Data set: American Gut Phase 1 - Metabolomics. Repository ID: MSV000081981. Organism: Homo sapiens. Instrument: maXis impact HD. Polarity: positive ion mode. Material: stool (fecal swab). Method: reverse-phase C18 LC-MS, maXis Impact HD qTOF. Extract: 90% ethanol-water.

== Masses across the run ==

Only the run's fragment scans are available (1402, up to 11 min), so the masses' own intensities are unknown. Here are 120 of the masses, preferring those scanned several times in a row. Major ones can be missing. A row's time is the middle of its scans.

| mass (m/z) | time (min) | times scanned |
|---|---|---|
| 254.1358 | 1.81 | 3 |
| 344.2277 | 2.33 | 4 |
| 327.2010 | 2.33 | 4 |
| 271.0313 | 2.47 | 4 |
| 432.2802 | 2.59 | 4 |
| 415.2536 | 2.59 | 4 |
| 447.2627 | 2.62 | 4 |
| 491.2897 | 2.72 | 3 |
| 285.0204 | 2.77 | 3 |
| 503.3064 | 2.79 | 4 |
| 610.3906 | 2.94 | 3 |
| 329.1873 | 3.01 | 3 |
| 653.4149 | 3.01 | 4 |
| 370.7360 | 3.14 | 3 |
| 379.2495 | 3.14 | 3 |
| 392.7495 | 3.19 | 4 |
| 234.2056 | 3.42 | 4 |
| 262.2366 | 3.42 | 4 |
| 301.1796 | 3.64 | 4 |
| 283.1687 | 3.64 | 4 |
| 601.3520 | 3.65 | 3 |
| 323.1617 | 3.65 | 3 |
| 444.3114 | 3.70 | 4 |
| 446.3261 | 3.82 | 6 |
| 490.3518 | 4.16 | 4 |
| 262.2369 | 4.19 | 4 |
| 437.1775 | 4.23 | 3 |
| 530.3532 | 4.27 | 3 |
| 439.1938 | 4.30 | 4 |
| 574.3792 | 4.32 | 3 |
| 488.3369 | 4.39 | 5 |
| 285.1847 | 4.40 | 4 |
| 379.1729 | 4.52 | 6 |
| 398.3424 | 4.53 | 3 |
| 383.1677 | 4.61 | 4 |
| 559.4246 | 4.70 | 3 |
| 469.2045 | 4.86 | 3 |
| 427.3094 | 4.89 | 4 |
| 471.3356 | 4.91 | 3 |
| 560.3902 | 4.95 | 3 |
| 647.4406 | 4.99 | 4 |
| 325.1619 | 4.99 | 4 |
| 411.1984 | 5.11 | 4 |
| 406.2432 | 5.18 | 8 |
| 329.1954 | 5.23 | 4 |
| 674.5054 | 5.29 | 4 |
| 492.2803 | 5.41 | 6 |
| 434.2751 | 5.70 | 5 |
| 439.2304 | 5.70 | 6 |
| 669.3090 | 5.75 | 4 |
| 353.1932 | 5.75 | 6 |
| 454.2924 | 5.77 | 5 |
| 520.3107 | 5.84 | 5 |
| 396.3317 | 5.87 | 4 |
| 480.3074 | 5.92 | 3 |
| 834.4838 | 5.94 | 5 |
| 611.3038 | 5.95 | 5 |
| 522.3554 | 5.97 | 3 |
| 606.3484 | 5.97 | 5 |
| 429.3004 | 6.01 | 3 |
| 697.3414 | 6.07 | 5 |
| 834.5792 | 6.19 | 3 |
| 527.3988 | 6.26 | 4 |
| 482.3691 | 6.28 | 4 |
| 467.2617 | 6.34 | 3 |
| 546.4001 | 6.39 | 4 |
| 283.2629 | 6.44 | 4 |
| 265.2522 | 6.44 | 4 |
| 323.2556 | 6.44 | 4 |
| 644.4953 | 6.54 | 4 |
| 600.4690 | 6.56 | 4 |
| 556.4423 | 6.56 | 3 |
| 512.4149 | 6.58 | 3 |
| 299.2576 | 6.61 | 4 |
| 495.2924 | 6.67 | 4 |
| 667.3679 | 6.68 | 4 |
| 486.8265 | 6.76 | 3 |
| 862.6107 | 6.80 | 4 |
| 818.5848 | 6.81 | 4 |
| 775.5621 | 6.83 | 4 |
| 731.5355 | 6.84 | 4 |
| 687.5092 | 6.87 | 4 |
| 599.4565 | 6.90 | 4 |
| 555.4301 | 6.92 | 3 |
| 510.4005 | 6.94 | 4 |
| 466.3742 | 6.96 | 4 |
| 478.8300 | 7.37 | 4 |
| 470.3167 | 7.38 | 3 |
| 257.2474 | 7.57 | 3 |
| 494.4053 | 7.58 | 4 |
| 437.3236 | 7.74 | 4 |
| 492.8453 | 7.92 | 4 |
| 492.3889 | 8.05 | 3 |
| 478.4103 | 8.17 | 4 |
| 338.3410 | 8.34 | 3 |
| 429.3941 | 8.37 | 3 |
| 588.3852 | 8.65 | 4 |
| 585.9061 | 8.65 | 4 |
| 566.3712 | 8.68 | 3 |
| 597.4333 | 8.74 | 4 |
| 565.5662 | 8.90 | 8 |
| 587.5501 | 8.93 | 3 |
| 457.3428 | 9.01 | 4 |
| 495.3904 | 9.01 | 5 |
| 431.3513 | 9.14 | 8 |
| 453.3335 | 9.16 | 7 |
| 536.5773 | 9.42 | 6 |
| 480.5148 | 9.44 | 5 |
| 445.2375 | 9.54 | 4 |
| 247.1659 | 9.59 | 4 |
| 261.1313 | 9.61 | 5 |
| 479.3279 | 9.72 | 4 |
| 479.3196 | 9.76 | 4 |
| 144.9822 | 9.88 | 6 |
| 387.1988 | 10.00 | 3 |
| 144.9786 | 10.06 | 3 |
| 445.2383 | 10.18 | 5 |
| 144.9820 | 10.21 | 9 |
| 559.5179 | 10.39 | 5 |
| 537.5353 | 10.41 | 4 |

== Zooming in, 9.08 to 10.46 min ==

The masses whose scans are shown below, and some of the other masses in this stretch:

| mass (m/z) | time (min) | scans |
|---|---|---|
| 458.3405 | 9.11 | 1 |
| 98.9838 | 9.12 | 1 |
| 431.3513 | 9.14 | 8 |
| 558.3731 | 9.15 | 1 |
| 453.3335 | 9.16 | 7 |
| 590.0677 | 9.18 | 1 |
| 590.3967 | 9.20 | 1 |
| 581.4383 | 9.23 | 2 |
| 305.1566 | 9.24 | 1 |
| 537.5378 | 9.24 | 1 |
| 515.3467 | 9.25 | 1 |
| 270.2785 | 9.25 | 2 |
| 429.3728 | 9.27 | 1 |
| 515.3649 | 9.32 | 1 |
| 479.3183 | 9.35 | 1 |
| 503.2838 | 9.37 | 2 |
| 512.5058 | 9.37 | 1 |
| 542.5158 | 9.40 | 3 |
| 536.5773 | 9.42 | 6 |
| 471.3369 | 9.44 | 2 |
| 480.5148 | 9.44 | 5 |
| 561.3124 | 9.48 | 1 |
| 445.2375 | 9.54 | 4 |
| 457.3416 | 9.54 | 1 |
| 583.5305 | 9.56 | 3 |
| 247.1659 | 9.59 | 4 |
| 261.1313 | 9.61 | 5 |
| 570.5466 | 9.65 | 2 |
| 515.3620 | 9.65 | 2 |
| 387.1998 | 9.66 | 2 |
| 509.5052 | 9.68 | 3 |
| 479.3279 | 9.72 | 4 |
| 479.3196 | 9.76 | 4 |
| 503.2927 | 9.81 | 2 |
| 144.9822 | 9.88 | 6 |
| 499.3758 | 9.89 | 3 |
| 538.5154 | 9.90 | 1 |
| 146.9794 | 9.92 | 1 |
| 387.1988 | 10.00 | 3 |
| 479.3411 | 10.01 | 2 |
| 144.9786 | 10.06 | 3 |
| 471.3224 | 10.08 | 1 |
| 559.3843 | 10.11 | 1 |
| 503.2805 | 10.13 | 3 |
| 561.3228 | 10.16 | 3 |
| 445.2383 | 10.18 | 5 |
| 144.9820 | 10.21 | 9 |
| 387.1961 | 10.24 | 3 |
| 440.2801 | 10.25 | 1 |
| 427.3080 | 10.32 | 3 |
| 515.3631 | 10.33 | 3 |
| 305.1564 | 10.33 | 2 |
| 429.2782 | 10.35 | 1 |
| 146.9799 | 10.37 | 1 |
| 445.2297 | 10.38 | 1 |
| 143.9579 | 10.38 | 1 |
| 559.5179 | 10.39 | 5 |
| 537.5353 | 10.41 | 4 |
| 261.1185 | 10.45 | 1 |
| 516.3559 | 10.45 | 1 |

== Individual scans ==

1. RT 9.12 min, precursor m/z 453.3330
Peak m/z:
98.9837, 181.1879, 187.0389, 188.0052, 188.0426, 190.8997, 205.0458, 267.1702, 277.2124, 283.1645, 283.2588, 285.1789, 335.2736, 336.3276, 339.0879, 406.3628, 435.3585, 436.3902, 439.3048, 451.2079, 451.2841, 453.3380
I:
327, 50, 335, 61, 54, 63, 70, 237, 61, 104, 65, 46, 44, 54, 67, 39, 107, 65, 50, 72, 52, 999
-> Tentative composition C30H45O3+. This scan alone may not settle the call.

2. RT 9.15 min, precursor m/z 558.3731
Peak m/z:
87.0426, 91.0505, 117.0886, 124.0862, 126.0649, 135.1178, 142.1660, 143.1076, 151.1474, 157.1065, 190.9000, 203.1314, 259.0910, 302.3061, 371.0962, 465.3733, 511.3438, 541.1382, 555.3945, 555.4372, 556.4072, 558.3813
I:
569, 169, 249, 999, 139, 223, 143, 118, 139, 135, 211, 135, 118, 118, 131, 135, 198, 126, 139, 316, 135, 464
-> Fragments with one fitting formula: 151.1474 C11H19+, 124.0862 C6H10N3+.

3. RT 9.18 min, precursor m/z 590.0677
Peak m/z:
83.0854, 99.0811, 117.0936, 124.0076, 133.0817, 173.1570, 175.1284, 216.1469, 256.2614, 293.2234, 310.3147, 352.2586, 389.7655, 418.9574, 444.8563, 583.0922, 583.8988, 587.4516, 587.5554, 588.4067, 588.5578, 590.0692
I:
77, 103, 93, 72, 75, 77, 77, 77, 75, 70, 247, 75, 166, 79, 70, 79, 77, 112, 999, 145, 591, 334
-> Reads as inorganic or metal-containing ion. This scan alone may not settle the call. Estimated probability 0.76.

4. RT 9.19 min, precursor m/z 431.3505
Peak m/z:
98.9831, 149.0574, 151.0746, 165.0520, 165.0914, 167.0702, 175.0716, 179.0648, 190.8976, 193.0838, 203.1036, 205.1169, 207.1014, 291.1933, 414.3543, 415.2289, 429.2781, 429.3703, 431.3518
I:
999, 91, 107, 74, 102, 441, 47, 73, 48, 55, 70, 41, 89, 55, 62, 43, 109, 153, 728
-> Tentative composition C28H47O3+. This scan alone may not settle the call.

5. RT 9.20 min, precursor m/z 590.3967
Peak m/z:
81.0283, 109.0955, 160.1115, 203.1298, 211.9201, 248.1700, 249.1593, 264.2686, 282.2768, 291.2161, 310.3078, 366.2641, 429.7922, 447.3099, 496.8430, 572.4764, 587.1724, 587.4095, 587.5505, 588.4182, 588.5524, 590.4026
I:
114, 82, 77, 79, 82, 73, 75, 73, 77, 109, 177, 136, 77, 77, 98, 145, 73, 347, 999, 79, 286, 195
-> Fragments with one fitting formula: 160.1115 C11H14N+.

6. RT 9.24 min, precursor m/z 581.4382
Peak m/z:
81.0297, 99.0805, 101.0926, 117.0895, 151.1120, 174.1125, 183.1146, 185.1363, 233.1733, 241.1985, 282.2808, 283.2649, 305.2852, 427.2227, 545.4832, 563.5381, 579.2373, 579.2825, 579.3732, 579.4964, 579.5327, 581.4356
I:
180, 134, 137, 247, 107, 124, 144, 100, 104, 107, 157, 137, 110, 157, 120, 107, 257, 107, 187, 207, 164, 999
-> Tentative composition C32H62NaO7+. Another ion of the same compound would help confirm this.

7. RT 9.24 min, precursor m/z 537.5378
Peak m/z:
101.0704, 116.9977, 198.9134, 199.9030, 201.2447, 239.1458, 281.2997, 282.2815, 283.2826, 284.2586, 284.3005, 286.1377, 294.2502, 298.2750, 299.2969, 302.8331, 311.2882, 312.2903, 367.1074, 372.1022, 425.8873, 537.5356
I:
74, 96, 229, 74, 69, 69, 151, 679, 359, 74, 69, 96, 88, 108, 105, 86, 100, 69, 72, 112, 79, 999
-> Tentative composition C34H69N2O2+. This scan alone may not settle the call.

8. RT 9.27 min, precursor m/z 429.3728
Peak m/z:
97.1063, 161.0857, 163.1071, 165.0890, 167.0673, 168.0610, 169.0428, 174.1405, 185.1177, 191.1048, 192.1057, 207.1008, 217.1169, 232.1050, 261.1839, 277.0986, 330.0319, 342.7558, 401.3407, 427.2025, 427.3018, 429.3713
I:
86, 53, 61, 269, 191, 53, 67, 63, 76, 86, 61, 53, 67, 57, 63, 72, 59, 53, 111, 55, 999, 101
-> Tentative composition C29H49O2+. Some main peaks are unassigned, so the spectrum may be mixed.

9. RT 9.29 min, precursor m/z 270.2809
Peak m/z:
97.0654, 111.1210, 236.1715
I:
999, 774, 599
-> Tentative composition C17H36NO+. This scan alone may not settle the call.

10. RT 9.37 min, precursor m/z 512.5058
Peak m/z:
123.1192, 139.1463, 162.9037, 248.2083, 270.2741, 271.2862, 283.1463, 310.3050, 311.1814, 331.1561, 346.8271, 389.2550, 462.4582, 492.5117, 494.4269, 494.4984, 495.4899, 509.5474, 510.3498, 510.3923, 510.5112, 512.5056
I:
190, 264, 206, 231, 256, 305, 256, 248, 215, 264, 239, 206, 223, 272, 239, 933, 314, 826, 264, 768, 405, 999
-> The ion is C32H66NO3+. This scan alone may not settle the call. Some main peaks are unassigned, so the spectrum may be mixed.

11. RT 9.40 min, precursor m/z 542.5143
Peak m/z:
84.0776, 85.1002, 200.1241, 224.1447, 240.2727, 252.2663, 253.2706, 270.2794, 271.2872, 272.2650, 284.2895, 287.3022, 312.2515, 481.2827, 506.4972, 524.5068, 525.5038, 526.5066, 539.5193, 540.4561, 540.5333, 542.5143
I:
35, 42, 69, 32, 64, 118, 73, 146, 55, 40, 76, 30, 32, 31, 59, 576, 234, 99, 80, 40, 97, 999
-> The ion is C33H68NO4+.

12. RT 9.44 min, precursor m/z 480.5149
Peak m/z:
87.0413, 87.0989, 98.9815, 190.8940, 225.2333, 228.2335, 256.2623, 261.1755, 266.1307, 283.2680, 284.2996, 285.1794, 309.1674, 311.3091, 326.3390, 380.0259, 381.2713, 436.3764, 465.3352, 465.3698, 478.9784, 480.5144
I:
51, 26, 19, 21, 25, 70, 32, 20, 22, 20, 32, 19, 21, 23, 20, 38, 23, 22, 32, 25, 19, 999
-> Tentative composition C32H66NO+. This scan alone may not settle the call.

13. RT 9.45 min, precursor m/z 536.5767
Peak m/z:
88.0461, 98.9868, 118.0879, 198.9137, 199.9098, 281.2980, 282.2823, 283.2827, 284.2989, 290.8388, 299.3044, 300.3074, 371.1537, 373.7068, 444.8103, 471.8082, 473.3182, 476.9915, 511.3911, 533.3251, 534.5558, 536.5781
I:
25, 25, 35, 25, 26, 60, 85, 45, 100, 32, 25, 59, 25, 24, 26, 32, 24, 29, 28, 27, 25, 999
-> Tentative composition C36H74NO+. This scan alone may not settle the call.

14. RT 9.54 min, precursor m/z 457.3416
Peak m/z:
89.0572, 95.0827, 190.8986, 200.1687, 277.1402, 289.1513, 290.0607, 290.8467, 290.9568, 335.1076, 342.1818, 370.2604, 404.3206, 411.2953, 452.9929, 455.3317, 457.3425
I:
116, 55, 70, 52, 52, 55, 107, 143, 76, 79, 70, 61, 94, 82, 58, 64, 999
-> Tentative composition C28H45N2O3+. This scan alone may not settle the call.

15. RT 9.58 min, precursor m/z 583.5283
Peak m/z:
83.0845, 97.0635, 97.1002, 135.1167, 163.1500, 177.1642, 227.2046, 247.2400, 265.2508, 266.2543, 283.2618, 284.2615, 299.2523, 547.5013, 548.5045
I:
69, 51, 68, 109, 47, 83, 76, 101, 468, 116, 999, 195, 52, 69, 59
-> Ion C36H71O5+, likely [M+H]+ of C36H70O5; structure open. Estimated probability 0.89.
Candidates for C36H70O5 [M+H]+, with the chance of each:
  12-(12-hydroxyoctadecanoyloxy)octadecanoic acid, CCCCCCC(O)CCCCCCCCCCC(=O)OC(CCCCCC)CCCCCCCCCCC(=O)O 0.06
  12-(7-hydroxyoctadecanoyloxy)octadecanoic acid, CCCCCCCCCCCC(O)CCCCCC(=O)OC(CCCCCC)CCCCCCCCCCC(=O)O 0.05
  2-(2-hexadecanoyloxyethoxy)ethyl hexadecanoate, CCCCCCCCCCCCCCCC(=O)OCCOCCOC(=O)CCCCCCCCCCCCCCC 0.03
  other 0.86
Fragment ions:
  83.0845 = C6H11+
  97.1002 = C7H13+
  135.1167 = C10H15+
  177.1642 = C13H21+
  265.2508 = C18H33O+
  283.2618 = C18H35O2+

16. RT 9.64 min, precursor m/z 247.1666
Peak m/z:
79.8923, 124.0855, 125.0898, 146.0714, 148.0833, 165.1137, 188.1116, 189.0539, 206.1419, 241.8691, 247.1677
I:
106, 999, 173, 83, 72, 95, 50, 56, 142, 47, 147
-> Tentative composition C12H19N6+. This scan alone may not settle the call.

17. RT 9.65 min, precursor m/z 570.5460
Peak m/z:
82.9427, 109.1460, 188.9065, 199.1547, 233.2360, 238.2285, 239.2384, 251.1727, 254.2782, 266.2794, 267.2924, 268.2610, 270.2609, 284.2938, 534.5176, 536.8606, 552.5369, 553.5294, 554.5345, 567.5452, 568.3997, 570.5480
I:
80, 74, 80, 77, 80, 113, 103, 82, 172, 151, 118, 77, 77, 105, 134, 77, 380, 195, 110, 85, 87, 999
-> Tentative composition C35H72NO4+.

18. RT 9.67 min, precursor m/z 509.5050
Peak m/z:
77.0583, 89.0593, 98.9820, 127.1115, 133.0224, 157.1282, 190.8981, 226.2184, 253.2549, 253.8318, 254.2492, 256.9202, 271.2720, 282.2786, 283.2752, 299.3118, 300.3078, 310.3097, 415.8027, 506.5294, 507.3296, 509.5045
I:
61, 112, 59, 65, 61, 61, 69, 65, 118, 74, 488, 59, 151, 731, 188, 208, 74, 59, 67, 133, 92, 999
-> Tentative composition C32H65N2O2+. This scan alone may not settle the call.

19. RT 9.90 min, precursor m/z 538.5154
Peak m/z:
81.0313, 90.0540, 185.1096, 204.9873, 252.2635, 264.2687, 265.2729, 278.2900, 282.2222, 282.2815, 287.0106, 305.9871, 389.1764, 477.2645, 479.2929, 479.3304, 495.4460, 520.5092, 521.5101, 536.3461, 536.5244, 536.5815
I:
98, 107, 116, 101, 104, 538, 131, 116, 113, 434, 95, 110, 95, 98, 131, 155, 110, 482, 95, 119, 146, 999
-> The ion is C34H68NO3+. This scan alone may not settle the call.

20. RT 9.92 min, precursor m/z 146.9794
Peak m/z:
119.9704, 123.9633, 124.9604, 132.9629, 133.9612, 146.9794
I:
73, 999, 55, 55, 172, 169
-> Reads as inorganic or metal-containing ion. Estimated probability 0.80.

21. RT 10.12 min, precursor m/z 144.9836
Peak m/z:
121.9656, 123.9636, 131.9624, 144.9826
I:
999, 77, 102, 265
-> Reads as inorganic or metal-containing ion. Estimated probability 0.80.

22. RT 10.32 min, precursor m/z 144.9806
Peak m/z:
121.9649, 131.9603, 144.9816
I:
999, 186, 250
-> Reads as inorganic or metal-containing ion. Estimated probability 0.80.

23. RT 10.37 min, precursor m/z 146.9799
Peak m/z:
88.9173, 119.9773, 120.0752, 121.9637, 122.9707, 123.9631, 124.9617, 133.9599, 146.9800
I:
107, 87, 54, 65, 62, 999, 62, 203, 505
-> Reads as inorganic or metal-containing ion. Estimated probability 0.80.

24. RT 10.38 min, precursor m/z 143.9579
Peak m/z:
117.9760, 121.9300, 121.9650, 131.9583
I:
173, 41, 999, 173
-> Reads as inorganic or metal-containing ion. Estimated probability 0.80.

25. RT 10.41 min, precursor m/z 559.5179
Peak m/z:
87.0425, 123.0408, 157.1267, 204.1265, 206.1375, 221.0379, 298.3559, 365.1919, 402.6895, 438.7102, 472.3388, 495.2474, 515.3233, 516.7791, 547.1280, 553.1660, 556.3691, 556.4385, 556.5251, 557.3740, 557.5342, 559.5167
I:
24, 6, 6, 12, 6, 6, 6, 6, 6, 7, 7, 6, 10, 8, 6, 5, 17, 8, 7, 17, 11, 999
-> Tentative composition C34H68N2NaO2+. Another ion of the same compound would help confirm this.

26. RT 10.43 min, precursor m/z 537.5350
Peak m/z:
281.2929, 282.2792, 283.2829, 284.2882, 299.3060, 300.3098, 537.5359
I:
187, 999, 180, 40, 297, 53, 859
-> [M+H]+ of C34H68N2O2; a weak lead is N-[2-(hexadecanoylamino)ethyl]hexadecanamide, CCCCCCCCCCCCCCCC(=O)NCCNC(=O)CCCCCCCCCCCCCCC or something close to it. Estimated probability 0.63. Likely class: Fatty Acyls. This scan alone may not settle the call.
Fragment ions:
  281.2929 = C18H37N2+
  282.2792 = C18H36NO+
  299.3060 = C18H39N2O+
  537.5359 = C34H69N2O2+ precursor

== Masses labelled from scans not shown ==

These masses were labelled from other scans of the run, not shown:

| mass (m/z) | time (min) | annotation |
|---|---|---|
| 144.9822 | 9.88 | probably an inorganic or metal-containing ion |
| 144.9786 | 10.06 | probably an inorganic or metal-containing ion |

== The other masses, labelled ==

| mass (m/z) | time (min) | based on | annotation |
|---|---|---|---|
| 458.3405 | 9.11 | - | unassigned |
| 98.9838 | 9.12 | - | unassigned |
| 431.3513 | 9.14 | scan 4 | tentatively C28H47O3+ |
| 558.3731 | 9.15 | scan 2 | unassigned |
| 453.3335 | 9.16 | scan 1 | tentatively C30H45O3+ |
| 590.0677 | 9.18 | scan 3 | probably an inorganic or metal-containing ion |
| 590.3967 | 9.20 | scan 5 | unassigned |
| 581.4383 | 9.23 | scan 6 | tentatively C32H62NaO7+ |
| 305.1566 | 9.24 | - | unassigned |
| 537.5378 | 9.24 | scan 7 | tentatively C34H69N2O2+ |
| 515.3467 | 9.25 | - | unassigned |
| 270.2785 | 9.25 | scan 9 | tentatively C17H36NO+ |
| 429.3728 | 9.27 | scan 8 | tentatively C29H49O2+ (the spectrum may be mixed) |
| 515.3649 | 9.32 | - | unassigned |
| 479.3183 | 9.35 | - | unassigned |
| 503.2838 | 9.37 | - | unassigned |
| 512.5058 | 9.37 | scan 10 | probably C32H66NO3+ (the spectrum may be mixed) |
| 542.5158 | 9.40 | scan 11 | probably C33H68NO4+ |
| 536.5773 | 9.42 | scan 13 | tentatively C36H74NO+ |
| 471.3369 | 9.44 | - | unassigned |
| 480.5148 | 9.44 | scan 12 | tentatively C32H66NO+ |
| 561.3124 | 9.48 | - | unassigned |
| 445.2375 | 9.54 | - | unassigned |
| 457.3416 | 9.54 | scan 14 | tentatively C28H45N2O3+ |
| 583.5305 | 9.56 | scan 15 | probably C36H70O5 [M+H]+ |
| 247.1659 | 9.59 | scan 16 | tentatively C12H19N6+ |
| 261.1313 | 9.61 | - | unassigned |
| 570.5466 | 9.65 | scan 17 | tentatively C35H72NO4+ |
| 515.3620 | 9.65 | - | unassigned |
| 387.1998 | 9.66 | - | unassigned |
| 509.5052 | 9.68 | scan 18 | tentatively C32H65N2O2+ |
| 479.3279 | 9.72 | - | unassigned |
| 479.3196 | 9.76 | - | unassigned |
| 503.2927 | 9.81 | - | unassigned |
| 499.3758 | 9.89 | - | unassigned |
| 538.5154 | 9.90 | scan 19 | probably C34H68NO3+ |
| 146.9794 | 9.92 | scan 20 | probably an inorganic or metal-containing ion |
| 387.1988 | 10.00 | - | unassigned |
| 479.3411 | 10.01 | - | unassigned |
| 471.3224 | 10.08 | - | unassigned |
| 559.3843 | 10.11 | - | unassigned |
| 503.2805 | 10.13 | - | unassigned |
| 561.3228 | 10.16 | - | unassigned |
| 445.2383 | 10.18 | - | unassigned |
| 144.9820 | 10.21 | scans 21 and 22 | probably an inorganic or metal-containing ion |
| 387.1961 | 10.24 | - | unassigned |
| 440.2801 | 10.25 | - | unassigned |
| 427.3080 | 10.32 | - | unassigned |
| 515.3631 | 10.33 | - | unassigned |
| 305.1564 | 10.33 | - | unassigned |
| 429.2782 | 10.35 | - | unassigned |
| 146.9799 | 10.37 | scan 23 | probably an inorganic or metal-containing ion |
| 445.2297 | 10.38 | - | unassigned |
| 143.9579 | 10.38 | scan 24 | probably an inorganic or metal-containing ion |
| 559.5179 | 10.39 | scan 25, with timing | probably [M+Na]+ of the molecule that gives 537.5353 (tentatively N-[2-(hexadecanoylamino)ethyl]hexadecanamide or an isomer), usually a lab contaminant |
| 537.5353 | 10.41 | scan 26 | tentatively N-[2-(hexadecanoylamino)ethyl]hexadecanamide or an isomer, C34H68N2O2 [M+H]+, usually a lab contaminant |
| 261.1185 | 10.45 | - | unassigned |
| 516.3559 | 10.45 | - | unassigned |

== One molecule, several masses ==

- At 10.41 min, 2 masses probably come from one molecule, tentatively N-[2-(hexadecanoylamino)ethyl]hexadecanamide or an isomer (C34H68N2O2), usually a lab contaminant: 537.5353 [M+H]+ and 559.5179 [M+Na]+.